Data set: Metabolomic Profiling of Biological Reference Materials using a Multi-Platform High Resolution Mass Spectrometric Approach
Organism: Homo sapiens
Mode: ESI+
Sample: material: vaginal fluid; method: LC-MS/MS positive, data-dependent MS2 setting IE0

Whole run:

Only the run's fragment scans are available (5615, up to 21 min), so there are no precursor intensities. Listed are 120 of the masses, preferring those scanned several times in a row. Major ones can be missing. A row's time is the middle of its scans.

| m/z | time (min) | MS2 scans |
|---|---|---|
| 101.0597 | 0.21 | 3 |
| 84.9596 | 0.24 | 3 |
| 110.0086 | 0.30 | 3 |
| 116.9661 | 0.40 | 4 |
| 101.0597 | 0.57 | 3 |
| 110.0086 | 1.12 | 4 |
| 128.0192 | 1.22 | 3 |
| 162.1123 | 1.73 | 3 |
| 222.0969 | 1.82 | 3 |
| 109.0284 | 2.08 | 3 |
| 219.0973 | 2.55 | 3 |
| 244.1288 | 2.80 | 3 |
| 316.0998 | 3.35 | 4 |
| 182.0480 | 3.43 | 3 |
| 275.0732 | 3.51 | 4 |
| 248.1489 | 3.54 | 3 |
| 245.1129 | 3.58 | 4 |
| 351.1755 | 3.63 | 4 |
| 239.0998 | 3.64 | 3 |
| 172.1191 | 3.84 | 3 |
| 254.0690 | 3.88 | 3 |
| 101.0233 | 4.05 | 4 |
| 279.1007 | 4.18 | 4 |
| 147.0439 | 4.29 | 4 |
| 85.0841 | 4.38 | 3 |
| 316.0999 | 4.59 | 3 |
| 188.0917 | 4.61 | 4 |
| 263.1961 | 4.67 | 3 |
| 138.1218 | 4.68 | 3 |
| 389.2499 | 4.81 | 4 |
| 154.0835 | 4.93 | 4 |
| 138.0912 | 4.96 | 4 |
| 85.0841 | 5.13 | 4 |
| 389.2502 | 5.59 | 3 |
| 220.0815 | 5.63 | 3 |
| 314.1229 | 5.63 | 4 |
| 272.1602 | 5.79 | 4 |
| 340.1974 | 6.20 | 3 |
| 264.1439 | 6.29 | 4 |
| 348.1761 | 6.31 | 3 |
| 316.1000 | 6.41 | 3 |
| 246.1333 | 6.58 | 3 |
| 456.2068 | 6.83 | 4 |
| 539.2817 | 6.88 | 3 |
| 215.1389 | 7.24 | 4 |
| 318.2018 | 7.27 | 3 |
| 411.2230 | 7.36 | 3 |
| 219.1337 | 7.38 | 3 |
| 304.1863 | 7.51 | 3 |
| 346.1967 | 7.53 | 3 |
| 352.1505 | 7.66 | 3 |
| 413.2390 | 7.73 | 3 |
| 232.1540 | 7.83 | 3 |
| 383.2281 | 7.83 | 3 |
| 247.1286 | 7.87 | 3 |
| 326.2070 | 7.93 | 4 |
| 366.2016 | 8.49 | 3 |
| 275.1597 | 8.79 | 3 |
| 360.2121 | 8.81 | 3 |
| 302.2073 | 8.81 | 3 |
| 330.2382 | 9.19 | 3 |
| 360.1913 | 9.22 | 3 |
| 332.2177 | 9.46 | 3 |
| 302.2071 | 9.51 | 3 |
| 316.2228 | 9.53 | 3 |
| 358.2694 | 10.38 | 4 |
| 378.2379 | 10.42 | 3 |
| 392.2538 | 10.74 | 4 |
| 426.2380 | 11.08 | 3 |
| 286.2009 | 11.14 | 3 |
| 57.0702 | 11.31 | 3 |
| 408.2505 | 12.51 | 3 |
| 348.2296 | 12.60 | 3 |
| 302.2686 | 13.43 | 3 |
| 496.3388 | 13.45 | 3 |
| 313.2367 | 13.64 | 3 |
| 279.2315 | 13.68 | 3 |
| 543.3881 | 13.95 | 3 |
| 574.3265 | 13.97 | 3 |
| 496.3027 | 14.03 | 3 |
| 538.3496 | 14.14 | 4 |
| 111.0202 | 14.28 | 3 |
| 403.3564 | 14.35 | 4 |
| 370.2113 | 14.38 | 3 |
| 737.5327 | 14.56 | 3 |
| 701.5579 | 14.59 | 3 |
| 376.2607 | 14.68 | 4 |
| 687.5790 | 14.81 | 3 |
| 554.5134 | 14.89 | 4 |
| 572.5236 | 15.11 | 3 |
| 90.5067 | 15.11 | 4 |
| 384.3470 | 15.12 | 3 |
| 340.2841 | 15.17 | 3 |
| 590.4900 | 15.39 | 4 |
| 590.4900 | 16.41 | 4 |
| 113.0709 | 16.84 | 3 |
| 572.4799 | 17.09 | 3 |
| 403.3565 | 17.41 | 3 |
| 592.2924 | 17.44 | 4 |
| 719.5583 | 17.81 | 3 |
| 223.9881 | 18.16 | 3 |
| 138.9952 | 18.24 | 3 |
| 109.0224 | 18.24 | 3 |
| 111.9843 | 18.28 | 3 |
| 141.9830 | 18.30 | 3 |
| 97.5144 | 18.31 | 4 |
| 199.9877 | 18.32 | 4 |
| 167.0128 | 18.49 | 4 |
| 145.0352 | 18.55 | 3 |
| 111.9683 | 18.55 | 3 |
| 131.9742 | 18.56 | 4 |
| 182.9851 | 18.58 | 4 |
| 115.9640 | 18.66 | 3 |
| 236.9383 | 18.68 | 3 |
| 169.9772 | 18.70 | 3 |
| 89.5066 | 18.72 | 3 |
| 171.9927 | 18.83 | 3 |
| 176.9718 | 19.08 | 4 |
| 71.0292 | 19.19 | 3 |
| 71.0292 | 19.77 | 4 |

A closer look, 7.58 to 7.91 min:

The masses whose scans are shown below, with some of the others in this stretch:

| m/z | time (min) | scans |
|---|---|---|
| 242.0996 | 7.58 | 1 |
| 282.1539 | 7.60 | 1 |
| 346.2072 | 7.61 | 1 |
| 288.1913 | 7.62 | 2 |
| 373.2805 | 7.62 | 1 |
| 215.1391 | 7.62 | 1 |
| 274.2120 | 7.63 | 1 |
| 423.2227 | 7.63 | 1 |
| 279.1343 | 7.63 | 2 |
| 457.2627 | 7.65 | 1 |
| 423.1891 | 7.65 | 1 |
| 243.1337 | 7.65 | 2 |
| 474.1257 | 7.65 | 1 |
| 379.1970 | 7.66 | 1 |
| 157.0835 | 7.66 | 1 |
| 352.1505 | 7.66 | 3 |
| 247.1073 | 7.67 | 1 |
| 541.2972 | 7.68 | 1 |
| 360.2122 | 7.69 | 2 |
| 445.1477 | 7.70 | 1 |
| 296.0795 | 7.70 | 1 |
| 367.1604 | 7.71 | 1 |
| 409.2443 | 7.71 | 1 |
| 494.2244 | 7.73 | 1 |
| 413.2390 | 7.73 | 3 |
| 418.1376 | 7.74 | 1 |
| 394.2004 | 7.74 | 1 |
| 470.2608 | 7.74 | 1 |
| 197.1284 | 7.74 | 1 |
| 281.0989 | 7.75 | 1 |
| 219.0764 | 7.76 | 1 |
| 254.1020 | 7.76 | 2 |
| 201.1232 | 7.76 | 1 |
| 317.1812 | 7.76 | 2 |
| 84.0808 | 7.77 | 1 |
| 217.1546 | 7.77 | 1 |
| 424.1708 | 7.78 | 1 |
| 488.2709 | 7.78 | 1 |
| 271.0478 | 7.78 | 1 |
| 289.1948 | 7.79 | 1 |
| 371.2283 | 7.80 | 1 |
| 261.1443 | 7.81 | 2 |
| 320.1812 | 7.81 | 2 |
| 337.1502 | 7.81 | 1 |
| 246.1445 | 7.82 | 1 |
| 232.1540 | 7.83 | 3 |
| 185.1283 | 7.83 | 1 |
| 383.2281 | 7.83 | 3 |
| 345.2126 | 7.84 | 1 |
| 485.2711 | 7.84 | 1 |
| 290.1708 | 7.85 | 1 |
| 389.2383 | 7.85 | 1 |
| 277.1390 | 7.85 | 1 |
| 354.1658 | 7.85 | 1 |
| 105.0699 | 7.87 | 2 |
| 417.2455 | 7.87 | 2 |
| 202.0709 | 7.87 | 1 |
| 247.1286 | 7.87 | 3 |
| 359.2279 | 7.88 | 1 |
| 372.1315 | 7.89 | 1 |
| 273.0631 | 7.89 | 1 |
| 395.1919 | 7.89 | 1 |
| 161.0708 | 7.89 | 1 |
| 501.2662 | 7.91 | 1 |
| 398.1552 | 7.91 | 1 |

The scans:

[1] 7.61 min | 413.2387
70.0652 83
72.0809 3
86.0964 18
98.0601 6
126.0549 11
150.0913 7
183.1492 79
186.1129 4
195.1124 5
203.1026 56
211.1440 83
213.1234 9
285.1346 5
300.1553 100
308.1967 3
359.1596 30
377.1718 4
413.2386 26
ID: Likely formula C19H32N4O6 ([M+H]+, ion C19H33N4O6+). (p = 0.99). Class: Polypeptides.
Assigned peaks:
- 70.0652 C4H8N+
- 86.0964 C5H12N+
- 98.0601 C5H8NO+
- 126.0549 C6H8NO2+
- 150.0913 C9H12NO+
- 183.1492 C10H19N2O+
- 186.1129 C9H16NO3+
- 195.1124 C10H15N2O2+
- 203.1026 C8H15N2O4+
- 211.1440 C11H19N2O2+
- 213.1234 C10H17N2O3+
- 300.1553 C13H22N3O5+
- 413.2386 precursor

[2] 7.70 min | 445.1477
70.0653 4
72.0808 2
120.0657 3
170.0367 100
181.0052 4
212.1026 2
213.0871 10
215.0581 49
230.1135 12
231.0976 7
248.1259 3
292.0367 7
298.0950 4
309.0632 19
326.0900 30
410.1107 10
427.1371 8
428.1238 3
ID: Likely formula C18H25ClN4O7 ([M+H]+, ion C18H26ClN4O7+). (p = 0.80).
Chance of each structure for C18H25ClN4O7 [M+H]+:
- CC(O)C(NC(=O)C(CCC(N)=O)NC(=O)C(N)Cc1ccc(O)c(Cl)c1)C(=O)O (in silico) (0.11)
- none of these (0.89)
Assigned peaks:
- 170.0367 C8H9ClNO+
- 213.0871 C9H13N2O4+
- 215.0581 C9H12ClN2O2+
- 230.1135 C9H16N3O4+
- 231.0976 C9H15N2O5+
- 309.0632 C14H14ClN2O4+
- 326.0900 C14H17ClN3O4+
- 410.1107 C18H21ClN3O6+ (H2O + NH3 lost)
- 427.1371 C18H24ClN4O6+ (H2O lost)

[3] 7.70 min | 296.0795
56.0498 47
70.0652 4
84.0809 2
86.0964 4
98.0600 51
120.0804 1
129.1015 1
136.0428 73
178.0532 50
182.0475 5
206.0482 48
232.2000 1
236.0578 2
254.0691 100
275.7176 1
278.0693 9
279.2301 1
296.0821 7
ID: Ion formula probably C10H18NO7S+. (p = 0.51).
Assigned peaks:
- 56.0498 C3H6N+
- 86.0964 C5H12N+
- 98.0600 C5H8NO+
- 136.0428 C4H10NO2S+
- 178.0532 C6H12NO3S+
- 182.0475 C5H12NO4S+
- 206.0482 C7H12NO4S+ (C3H6O3 lost)
- 254.0691 C8H16NO6S+ (C2H2O lost)
- 278.0693 C10H16NO6S+ (H2O lost)
- 296.0821 precursor

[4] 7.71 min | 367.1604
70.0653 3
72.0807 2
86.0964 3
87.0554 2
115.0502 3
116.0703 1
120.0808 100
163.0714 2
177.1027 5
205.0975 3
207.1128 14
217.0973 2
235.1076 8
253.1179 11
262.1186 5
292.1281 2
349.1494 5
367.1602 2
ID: Likely formula C16H22N4O6 ([M+H]+, ion C16H23N4O6+). (p = 0.99). Class: Polypeptides.
Chance of each structure for C16H22N4O6 [M+H]+:
- NCC(=O)NCC(=O)NC(Cc1ccccc1)C(=O)NC(CO)C(=O)O (in silico) (0.23)
- none of these (0.77)
Assigned peaks:
- 120.0808 C8H10N+
- 177.1027 C10H13N2O+
- 207.1128 C11H15N2O2+
- 235.1076 C12H15N2O3+
- 253.1179 C12H17N2O4+
- 262.1186 C13H16N3O3+
- 349.1494 C16H21N4O5+ (H2O lost)
- 367.1602 precursor

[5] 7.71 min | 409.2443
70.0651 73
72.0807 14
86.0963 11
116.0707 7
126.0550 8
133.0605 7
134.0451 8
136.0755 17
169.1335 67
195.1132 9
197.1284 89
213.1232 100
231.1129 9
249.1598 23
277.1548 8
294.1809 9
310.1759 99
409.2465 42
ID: Likely formula C20H32N4O5 ([M+H]+, ion C20H33N4O5+). (p = 0.96). Class: Polypeptides.
Chance of each structure for C20H32N4O5 [M+H]+:
- CC(C)C(N)C(=O)N1CCCC1C(=O)N1CCCC1C(=O)N1CCCC1C(=O)O (in silico) (0.22)
- none of these (0.78)
Assigned peaks:
- 70.0651 C4H8N+
- 72.0807 C4H10N+
- 86.0963 C5H12N+
- 116.0707 C5H10NO2+
- 126.0550 C6H8NO2+
- 133.0605 C4H9N2O3+
- 134.0451 C4H8NO4+
- 136.0755 C8H10NO+
- 169.1335 C9H17N2O+
- 195.1132 C10H15N2O2+
- 197.1284 C10H17N2O2+
- 213.1232 C10H17N2O3+
- 231.1129 C13H15N2O2+
- 249.1598 C14H21N2O2+
- 277.1548 C15H21N2O3+
- 294.1809 C15H24N3O3+
- 310.1759 C15H24N3O4+ (C5H9NO lost)
- 409.2465 precursor

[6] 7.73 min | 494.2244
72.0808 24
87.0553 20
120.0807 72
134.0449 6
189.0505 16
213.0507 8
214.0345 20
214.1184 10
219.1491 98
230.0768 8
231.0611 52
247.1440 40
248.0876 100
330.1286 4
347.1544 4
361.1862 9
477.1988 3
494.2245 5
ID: Likely formula C22H31N5O8 ([M+H]+, ion C22H32N5O8+). (p = 0.91). Class: Polypeptides.
Chance of each structure for C22H31N5O8 [M+H]+:
- CC(C)C(NC(=O)C(N)Cc1ccccc1)C(=O)NC(CC(N)=O)C(=O)NC(CC(=O)O)C(=O)O (in silico) (0.18)
- none of these (0.82)
Assigned peaks:
- 72.0808 C4H10N+
- 87.0553 C3H7N2O+
- 120.0807 C8H10N+
- 134.0449 C4H8NO4+
- 189.0505 C6H9N2O5+
- 213.0507 C8H9N2O5+
- 214.0345 C8H8NO6+
- 214.1184 C9H16N3O3+
- 219.1491 C13H19N2O+
- 230.0768 C8H12N3O5+
- 231.0611 C8H11N2O6+
- 247.1440 C14H19N2O2+
- 248.0876 C8H14N3O6+
- 494.2245 precursor

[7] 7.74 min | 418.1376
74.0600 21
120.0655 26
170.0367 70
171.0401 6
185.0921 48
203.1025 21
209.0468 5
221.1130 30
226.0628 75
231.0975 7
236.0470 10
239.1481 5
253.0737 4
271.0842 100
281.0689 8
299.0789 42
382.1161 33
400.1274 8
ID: Likely formula C17H24ClN3O7 ([M+H]+, ion C17H25ClN3O7+). (p = 0.78). Class: Carboxylic acids and derivatives.
Assigned peaks:
- 74.0600 C3H8NO+
- 120.0655 C4H10NO3+
- 170.0367 C8H9ClNO+
- 185.0921 C8H13N2O3+
- 203.1025 C8H15N2O4+
- 209.0468 C10H10ClN2O+
- 221.1130 C8H17N2O5+
- 226.0628 C11H13ClNO2+
- 231.0975 C9H15N2O5+
- 236.0470 C12H11ClNO2+
- 253.0737 C12H14ClN2O2+
- 271.0842 C12H16ClN2O3+
- 281.0689 C13H14ClN2O3+
- 299.0789 C13H16ClN2O4+
- 382.1161 C17H21ClN3O5+ (2 H2O lost)
- 400.1274 C17H23ClN3O6+ (H2O lost)

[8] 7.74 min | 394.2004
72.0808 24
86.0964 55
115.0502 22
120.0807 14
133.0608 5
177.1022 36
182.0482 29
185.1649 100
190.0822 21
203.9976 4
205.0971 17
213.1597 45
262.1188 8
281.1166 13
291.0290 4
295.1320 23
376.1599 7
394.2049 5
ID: Likely formula C16H31N3O6S ([M+H]+, ion C16H32N3O6S+). (p = 0.98). Class: Polypeptides.
Assigned peaks:
- 72.0808 C4H10N+
- 86.0964 C5H12N+
- 115.0502 C4H7N2O2+
- 120.0807 C8H10N+
- 133.0608 C4H9N2O3+
- 177.1022 C10H13N2O+
- 182.0482 C5H12NO4S+
- 185.1649 C10H21N2O+
- 190.0822 C6H12N3O4+
- 205.0971 C11H13N2O2+
- 213.1597 C11H21N2O2+
- 262.1188 C13H16N3O3+
- 281.1166 C10H21N2O5S+
- 295.1320 C11H23N2O5S+ (C5H9NO lost)
- 394.2049 precursor

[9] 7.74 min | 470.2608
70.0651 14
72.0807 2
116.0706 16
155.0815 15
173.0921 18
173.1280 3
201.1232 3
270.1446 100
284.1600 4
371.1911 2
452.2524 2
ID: Likely formula C21H35N5O7 ([M+H]+, ion C21H36N5O7+). (p = 0.99).
Chance of each structure for C21H35N5O7 [M+H]+:
- CC(C)C(N)C(=O)NC(C(=O)N1CCCC1C(=O)NCC(=O)N1CCCC1C(=O)O)C(C)O (in silico) (0.12)
- CCC(C)C(NC(=O)C(N)CO)C(=O)N1CCCC1C(=O)NCC(=O)N1CCCC1C(=O)O (in silico) (0.03)
- none of these (0.85)
Assigned peaks:
- 70.0651 C4H8N+
- 116.0706 C5H10NO2+
- 155.0815 C7H11N2O2+
- 173.0921 C7H13N2O3+
- 270.1446 C12H20N3O4+
- 284.1600 C13H22N3O4+

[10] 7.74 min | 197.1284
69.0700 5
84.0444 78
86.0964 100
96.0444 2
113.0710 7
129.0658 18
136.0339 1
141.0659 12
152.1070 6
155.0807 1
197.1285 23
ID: Composition C10H17N2O2+; not identified further. (p = 0.93). Class: Carboxylic acids and derivatives. Possibly formed in the source.
Assigned peaks:
- 69.0700 C5H9+
- 84.0444 C4H6NO+
- 86.0964 C5H12N+
- 113.0710 C5H9N2O+ (C5H8O lost)
- 129.0658 C5H9N2O2+ (C5H8 lost)
- 141.0659 C6H9N2O2+ (C4H8 lost)
- 152.1070 C9H14NO+ (CH3NO lost)
- 197.1285 precursor

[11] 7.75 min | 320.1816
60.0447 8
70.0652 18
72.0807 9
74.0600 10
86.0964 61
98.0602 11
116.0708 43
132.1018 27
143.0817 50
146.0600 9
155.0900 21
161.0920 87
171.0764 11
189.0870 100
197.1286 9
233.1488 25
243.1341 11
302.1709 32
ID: Likely formula C13H25N3O6 ([M+H]+, ion C13H26N3O6+). (p = 0.98).
Assigned peaks:
- 60.0447 C2H6NO+
- 70.0652 C4H8N+
- 72.0807 C4H10N+
- 74.0600 C3H8NO+
- 86.0964 C5H12N+
- 98.0602 C5H8NO+
- 116.0708 C5H10NO2+
- 132.1018 C6H14NO2+
- 143.0817 C6H11N2O2+
- 146.0600 C9H8NO+
- 161.0920 C6H13N2O3+
- 171.0764 C7H11N2O3+
- 189.0870 C7H13N2O4+
- 197.1286 C10H17N2O2+
- 233.1488 C10H21N2O4+ (C3H5NO2 lost)
- 243.1341 C11H19N2O4+ (C2H7NO2 lost)
- 302.1709 C13H24N3O5+ (H2O lost)

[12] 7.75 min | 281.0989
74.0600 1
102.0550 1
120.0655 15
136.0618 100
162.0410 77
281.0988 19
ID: Tentatively 3-hydroxy-2-(7H-purin-6-ylcarbamoylamino)butanoic acid, CC(O)C(NC(=O)Nc1ncnc2nc[nH]c12)C(=O)O (C10H12N6O4, [M+H]+). (p = 0.66).
Chance of each structure for C10H12N6O4 [M+H]+:
- 3-hydroxy-2-(7H-purin-6-ylcarbamoylamino)butanoic acid, CC(O)C(NC(=O)Nc1ncnc2nc[nH]c12)C(=O)O (0.66)
- none of these (0.34)
Assigned peaks:
- 120.0655 C4H10NO3+
- 136.0618 C5H6N5+
- 162.0410 C6H4N5O+
- 281.0988 precursor

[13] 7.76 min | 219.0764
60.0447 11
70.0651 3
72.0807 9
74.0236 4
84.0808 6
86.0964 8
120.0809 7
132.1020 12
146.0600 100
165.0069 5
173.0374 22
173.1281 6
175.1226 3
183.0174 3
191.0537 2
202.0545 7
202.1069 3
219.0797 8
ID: Likely formula C11H10N2O3 ([M+H]+, ion C11H11N2O3+). (p = 0.84).
Chance of each structure for C11H12N2O4 [M+H-H2O]+:
- Formylkynurenine, NC(CC(=O)c1ccccc1NC=O)C(=O)O (0.11)
- none of these (0.89)
Assigned peaks:
- 60.0447 C2H6NO+
- 120.0809 C8H10N+ (C3HNO3 lost)
- 146.0600 C9H8NO+ (C2H3NO2 lost)

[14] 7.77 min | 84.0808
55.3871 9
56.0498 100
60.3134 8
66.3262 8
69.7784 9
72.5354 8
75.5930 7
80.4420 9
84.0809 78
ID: Composition C5H10N+; not identified further. This scan alone may not settle the call. (p = 0.98).
Chance of each structure for C5H9N [M+H]+:
- Pentanenitrile, CCCCC#N (0.12)
- 2-Methylbutyronitrile, CCC(C)C#N (0.05)
- none of these (0.83)
Assigned peaks:
- 56.0498 C3H6N+ (C2H4 lost)
- 84.0809 precursor

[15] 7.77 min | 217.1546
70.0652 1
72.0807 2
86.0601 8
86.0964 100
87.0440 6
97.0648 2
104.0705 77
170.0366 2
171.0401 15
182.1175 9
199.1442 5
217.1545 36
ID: Likely formula C10H20N2O3 ([M+H]+, ion C10H21N2O3+). (p = 0.99). Class: Carboxylic acids and derivatives.
Assigned peaks:
- 86.0601 C4H8NO+
- 86.0964 C5H12N+
- 87.0440 C4H7O2+
- 104.0705 C4H10NO2+
- 182.1175 C10H16NO2+ (H2O + NH3 lost)
- 199.1442 C10H19N2O2+ (H2O lost)
- 217.1545 precursor

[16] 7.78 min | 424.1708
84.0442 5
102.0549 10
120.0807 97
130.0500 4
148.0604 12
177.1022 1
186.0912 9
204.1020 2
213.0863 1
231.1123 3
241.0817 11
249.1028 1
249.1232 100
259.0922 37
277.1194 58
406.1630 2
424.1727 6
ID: [M+H]+ of C19H25N3O8; a weak lead is Phe-Glu-Glu, NC(Cc1ccccc1)C(=O)NC(CCC(=O)O)C(=O)NC(CCC(=O)O)C(=O)O or something close to it. (p = 0.52).
Chance of each structure for C19H25N3O8 [M+H]+:
- Phe-Glu-Glu, NC(Cc1ccccc1)C(=O)NC(CCC(=O)O)C(=O)NC(CCC(=O)O)C(=O)O (0.35)
- none of these (0.65)
Assigned peaks:
- 84.0442 C4H6NO+
- 102.0549 C4H8NO2+
- 120.0807 C8H10N+
- 148.0604 C5H10NO4+
- 186.0912 C12H12NO+
- 241.0817 C10H13N2O5+
- 249.1232 C13H17N2O3+
- 259.0922 C10H15N2O6+
- 424.1727 precursor

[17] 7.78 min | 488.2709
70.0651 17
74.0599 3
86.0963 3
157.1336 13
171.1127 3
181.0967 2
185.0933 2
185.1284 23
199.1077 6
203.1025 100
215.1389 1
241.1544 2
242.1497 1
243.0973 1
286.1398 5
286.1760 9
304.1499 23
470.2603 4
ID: Likely formula C21H37N5O8 ([M+H]+, ion C21H38N5O8+). (p = 1.00).
Assigned peaks:
- 70.0651 C4H8N+
- 157.1336 C8H17N2O+
- 185.1284 C9H17N2O2+
- 199.1077 C9H15N2O3+
- 203.1025 C8H15N2O4+
- 286.1398 C12H20N3O5+
- 286.1760 C13H24N3O4+
- 304.1499 C12H22N3O6+
- 470.2603 C21H36N5O7+ (H2O lost)

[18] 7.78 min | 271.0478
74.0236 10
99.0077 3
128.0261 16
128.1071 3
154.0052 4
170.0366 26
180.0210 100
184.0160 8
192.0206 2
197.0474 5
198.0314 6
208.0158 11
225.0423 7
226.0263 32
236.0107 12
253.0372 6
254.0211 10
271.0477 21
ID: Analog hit: Formylkynurenine | NC(CC(=O)c1ccccc1NC=O)C(=O)O | [M+H]+ | delta +33.9610 | +Cl -H. Ion C11H12ClN2O4+, neutral C11H11ClN2O4. Probably a chlorinated form; the site is not known. Treat the relationship as a lead only.
Assigned peaks:
- 74.0236 C2H4NO2+
- 99.0077 C4H3O3+
- 128.0261 C6H7ClN+
- 154.0052 C7H5ClNO+
- 170.0366 C8H9ClNO+
- 180.0210 C9H7ClNO+ (C2H5NO3 lost)
- 184.0160 C8H7ClNO2+ (C3H5NO2 lost)
- 197.0474 C9H10ClN2O+ (C2H2O3 lost)
- 198.0314 C9H9ClNO2+ (C2H3NO2 lost)
- 208.0158 C10H7ClNO2+ (CH5NO2 lost)
- 225.0423 C10H10ClN2O2+ (CH2O2 lost)
- 226.0263 C10H9ClNO3+ (CH3NO lost)
- 236.0107 C11H7ClNO3+ (H2O + NH3 lost)
- 254.0211 C11H9ClNO4+ (NH3 lost)
- 271.0477 precursor

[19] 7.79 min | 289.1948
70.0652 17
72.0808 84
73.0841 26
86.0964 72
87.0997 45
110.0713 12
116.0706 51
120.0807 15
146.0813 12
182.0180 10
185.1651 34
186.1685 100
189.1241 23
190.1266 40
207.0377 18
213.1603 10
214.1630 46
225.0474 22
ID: Ion formula probably C13H26N3O4+. What was isolated is the M+1 isotope of that ion. (p = 0.60)

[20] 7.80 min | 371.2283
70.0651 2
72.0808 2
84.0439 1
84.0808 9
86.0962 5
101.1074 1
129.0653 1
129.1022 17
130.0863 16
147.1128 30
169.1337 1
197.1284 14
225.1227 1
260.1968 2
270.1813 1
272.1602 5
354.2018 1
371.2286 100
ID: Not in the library, but it fragments like PyroGlu-Pro-Lys (NCCCCC(NC(=O)C1CCCN1C(=O)C1CCC(=O)N1)C(=O)O) offset by +16.0313 = +CH4. Ion C17H31N4O5+, neutral C17H30N4O5. The scaffold is a hypothesis.
Assigned peaks:
- 70.0651 C4H8N+
- 84.0439 C4H6NO+
- 84.0808 C5H10N+
- 86.0962 C5H12N+
- 101.1074 C5H13N2+
- 129.1022 C6H13N2O+
- 130.0863 C6H12NO2+
- 147.1128 C6H15N2O2+
- 197.1284 C10H17N2O2+
- 225.1227 C11H17N2O3+
- 260.1968 C12H26N3O3+
- 371.2286 precursor

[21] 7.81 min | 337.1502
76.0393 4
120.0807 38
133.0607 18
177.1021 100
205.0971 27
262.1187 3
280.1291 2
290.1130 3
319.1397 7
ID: [M+H]+ of C15H20N4O5; a weak lead is NCC(=O)NC(Cc1ccccc1)C(=O)NCC(=O)NCC(=O)O or something close to it. (p = 0.67).
Assigned peaks:
- 120.0807 C8H10N+
- 133.0607 C4H9N2O3+
- 177.1021 C10H13N2O+
- 205.0971 C11H13N2O2+
- 319.1397 C15H19N4O4+ (H2O lost)

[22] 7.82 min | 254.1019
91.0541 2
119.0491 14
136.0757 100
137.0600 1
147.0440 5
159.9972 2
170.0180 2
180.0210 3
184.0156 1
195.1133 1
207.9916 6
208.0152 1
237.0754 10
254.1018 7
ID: Composition C12H16NO5+; not identified further. (p = 1.00). Class: Carboxylic acids and derivatives.
Assigned peaks:
- 119.0491 C8H7O+
- 136.0757 C8H10NO+
- 147.0440 C9H7O2+
- 237.0754 C12H13O5+ (NH3 lost)
- 254.1018 precursor

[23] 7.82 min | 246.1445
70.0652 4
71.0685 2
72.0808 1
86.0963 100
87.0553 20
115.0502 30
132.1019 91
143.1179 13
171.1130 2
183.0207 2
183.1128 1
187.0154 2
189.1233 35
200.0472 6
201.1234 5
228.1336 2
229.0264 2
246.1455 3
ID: Composition C10H20N3O4+; not identified further. (p = 1.00). Class: Carboxylic acids and derivatives.
Assigned peaks:
- 70.0652 C4H8N+
- 86.0963 C5H12N+
- 87.0553 C3H7N2O+
- 115.0502 C4H7N2O2+
- 132.1019 C6H14NO2+
- 143.1179 C7H15N2O+
- 189.1233 C8H17N2O3+ (C2H3NO lost)
- 201.1234 C9H17N2O3+ (CH3NO lost)
- 246.1455 precursor

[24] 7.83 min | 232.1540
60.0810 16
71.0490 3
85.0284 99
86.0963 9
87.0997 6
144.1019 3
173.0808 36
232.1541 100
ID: C11H22NO4, seen as [M]+: CAR 4:0.
Assigned peaks:
- 60.0810 C3H10N+
- 71.0490 C4H7O+
- 85.0284 C4H5O2+
- 144.1019 C7H14NO2+ (C4H8O2 lost)
- 173.0808 C8H13O4+ (C3H9N lost)
- 232.1541 precursor

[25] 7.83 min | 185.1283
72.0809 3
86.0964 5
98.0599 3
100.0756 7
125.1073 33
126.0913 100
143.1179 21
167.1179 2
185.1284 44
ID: Composition C9H17N2O2+; not identified further. (p = 1.00). Class: Pyrrolidines.
Assigned peaks:
- 86.0964 C5H12N+ (C4H5NO2 lost)
- 100.0756 C5H10NO+ (C4H7NO lost)
- 125.1073 C7H13N2+ (C2H4O2 lost)
- 126.0913 C7H12NO+ (C2H5NO lost)
- 143.1179 C7H15N2O+ (C2H2O lost)
- 185.1284 precursor

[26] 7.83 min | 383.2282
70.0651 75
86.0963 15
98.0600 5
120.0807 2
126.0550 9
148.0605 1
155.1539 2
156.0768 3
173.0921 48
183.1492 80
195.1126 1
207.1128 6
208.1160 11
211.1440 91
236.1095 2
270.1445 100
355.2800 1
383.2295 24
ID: Likely formula C18H30N4O5 ([M+H]+, ion C18H31N4O5+). (p = 1.00). Class: Polypeptides.
Assigned peaks:
- 70.0651 C4H8N+
- 86.0963 C5H12N+
- 98.0600 C5H8NO+
- 126.0550 C6H8NO2+
- 173.0921 C7H13N2O3+
- 183.1492 C10H19N2O+
- 207.1128 C11H15N2O2+
- 211.1440 C11H19N2O2+
- 270.1445 C12H20N3O4+
- 383.2295 precursor

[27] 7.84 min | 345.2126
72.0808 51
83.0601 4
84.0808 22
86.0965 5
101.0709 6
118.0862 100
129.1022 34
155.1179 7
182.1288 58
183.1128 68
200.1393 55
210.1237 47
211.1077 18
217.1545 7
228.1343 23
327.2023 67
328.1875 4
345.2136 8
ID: [M+H]+ of C15H28N4O5; a weak lead is Gln-Val-Val, CC(C)C(NC(=O)C(NC(=O)C(N)CCC(N)=O)C(C)C)C(=O)O or something close to it. (p = 0.51).
Chance of each structure for C15H28N4O5 [M+H]+:
- Gln-Val-Val, CC(C)C(NC(=O)C(NC(=O)C(N)CCC(N)=O)C(C)C)C(=O)O (0.39)
- none of these (0.61)
Assigned peaks:
- 72.0808 C4H10N+
- 83.0601 C4H7N2+
- 84.0808 C5H10N+
- 86.0965 C5H12N+
- 101.0709 C4H9N2O+
- 118.0862 C5H12NO2+
- 129.1022 C6H13N2O+
- 155.1179 C8H15N2O+
- 182.1288 C9H16N3O+
- 183.1128 C9H15N2O2+
- 200.1393 C9H18N3O2+
- 210.1237 C10H16N3O2+
- 211.1077 C10H15N2O3+
- 217.1545 C10H21N2O3+
- 228.1343 C10H18N3O3+
- 327.2023 C15H27N4O4+ (H2O lost)
- 328.1875 C15H26N3O5+ (NH3 lost)
- 345.2136 precursor

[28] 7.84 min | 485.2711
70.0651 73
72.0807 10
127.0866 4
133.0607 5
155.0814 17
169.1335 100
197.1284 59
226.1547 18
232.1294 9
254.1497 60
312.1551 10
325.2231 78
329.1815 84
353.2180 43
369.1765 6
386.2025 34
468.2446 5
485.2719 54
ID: Likely formula C21H36N6O7 ([M+H]+, ion C21H37N6O7+). (p = 1.00).
Assigned peaks:
- 70.0651 C4H8N+
- 72.0807 C4H10N+
- 133.0607 C4H9N2O3+
- 155.0814 C7H11N2O2+
- 169.1335 C9H17N2O+
- 197.1284 C10H17N2O2+
- 226.1547 C11H20N3O2+
- 232.1294 C9H18N3O4+
- 254.1497 C12H20N3O3+
- 312.1551 C14H22N3O5+
- 329.1815 C14H25N4O5+
- 353.2180 C17H29N4O4+
- 369.1765 C16H25N4O6+
- 386.2025 C16H28N5O6+ (C5H9NO lost)
- 468.2446 C21H34N5O7+ (NH3 lost)
- 485.2719 precursor

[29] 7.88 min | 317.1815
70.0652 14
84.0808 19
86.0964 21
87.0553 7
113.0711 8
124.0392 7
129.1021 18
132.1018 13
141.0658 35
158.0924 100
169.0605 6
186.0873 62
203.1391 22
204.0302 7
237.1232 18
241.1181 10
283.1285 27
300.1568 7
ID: Likely formula C13H24N4O5 ([M+H]+, ion C13H25N4O5+). (p = 0.99).
Assigned peaks:
- 70.0652 C4H8N+
- 84.0808 C5H10N+
- 86.0964 C5H12N+
- 87.0553 C3H7N2O+
- 113.0711 C5H9N2O+
- 124.0392 C6H6NO2+
- 129.1021 C6H13N2O+
- 132.1018 C6H14NO2+
- 141.0658 C6H9N2O2+
- 158.0924 C6H12N3O2+
- 169.0605 C7H9N2O3+
- 186.0873 C7H12N3O3+
- 203.1391 C9H19N2O3+
- 237.1232 C12H17N2O3+
- 241.1181 C11H17N2O4+ (C2H8N2O lost)

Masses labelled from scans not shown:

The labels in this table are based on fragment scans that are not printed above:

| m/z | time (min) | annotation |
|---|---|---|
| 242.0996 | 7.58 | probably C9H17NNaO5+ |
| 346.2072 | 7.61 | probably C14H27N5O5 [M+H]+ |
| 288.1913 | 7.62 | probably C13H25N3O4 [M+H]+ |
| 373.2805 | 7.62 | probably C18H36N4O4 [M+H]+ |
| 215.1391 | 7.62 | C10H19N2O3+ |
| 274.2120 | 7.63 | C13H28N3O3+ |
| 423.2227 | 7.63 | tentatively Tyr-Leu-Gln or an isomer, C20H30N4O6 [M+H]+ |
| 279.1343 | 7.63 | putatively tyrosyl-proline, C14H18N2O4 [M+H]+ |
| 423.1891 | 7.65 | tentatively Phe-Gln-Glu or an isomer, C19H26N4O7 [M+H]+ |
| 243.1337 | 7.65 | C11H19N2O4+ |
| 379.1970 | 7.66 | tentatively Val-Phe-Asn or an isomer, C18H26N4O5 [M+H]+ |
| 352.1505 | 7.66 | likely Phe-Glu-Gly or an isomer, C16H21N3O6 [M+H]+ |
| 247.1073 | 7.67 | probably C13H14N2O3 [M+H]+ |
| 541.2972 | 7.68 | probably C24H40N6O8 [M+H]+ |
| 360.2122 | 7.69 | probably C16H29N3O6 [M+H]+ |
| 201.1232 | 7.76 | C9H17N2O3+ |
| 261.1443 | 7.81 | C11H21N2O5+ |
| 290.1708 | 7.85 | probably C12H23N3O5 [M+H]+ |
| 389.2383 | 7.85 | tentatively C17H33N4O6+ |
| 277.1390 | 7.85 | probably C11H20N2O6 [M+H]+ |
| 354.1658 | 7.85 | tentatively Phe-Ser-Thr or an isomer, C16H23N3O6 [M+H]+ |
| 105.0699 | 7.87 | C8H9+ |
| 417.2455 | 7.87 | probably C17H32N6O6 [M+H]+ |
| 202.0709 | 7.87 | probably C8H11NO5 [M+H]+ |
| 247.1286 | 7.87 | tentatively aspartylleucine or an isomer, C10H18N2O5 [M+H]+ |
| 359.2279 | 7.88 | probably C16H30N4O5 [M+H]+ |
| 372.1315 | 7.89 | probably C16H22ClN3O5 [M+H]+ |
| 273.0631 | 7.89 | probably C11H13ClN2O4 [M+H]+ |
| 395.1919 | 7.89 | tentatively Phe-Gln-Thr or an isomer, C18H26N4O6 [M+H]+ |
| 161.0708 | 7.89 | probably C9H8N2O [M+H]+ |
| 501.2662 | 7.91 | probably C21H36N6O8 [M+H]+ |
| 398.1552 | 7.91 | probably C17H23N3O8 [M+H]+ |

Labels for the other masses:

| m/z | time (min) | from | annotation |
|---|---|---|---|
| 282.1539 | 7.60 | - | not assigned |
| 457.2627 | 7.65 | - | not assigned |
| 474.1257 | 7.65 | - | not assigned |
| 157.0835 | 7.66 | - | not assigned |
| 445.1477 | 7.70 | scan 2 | probably C18H25ClN4O7 [M+H]+ |
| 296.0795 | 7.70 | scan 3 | tentatively C10H18NO7S+ |
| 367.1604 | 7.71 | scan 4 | probably C16H22N4O6 [M+H]+ |
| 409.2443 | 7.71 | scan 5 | probably C20H32N4O5 [M+H]+ |
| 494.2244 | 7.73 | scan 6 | probably C22H31N5O8 [M+H]+ |
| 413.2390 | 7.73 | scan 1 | probably C19H32N4O6 [M+H]+ |
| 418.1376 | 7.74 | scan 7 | probably C17H24ClN3O7 [M+H]+ |
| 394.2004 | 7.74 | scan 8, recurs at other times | probably C16H31N3O6S [M+H]+ (perhaps background, or a peak's tail) |
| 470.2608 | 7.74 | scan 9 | probably C21H35N5O7 [M+H]+ |
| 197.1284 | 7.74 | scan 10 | C10H17N2O2+ |
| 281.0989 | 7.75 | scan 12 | tentatively 3-hydroxy-2-(7H-purin-6-ylcarbamoylamino)butanoic acid, C10H12N6O4 [M+H]+ |
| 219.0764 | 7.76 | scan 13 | probably C11H10N2O3 [M+H]+ |
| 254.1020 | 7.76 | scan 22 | C12H16NO5+ |
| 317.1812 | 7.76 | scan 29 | probably C13H24N4O5 [M+H]+ |
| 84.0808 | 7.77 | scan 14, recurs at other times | probably C5H10N+ (perhaps background, or a peak's tail) |
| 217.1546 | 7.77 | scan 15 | probably C10H20N2O3 [M+H]+ |
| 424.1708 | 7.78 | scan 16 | tentatively Phe-Glu-Glu or an isomer, C19H25N3O8 [M+H]+ |
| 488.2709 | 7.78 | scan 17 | probably C21H37N5O8 [M+H]+ |
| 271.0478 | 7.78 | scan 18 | probably C11H11ClN2O4 [M+H]+ |
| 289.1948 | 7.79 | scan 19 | perhaps an isotope peak of C13H26N3O4+ |
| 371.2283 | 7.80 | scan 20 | C17H31N4O5+ |
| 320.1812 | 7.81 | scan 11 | probably C13H25N3O6 [M+H]+ |
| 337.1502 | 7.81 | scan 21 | tentatively NCC(=O)NC(Cc1ccccc1)C(=O)NCC(=O)NCC(=O)O or an isomer, C15H20N4O5 [M+H]+ |
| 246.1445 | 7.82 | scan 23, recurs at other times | C10H20N3O4+ (perhaps background, or a peak's tail) |
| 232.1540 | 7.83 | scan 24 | putatively CAR 4:0, C11H22NO4 [M]+ |
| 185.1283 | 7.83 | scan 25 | C9H17N2O2+ |
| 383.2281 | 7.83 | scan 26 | probably C18H30N4O5 [M+H]+ |
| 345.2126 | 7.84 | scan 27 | tentatively Gln-Val-Val or an isomer, C15H28N4O5 [M+H]+ |
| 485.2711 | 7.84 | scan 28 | probably C21H36N6O7 [M+H]+ |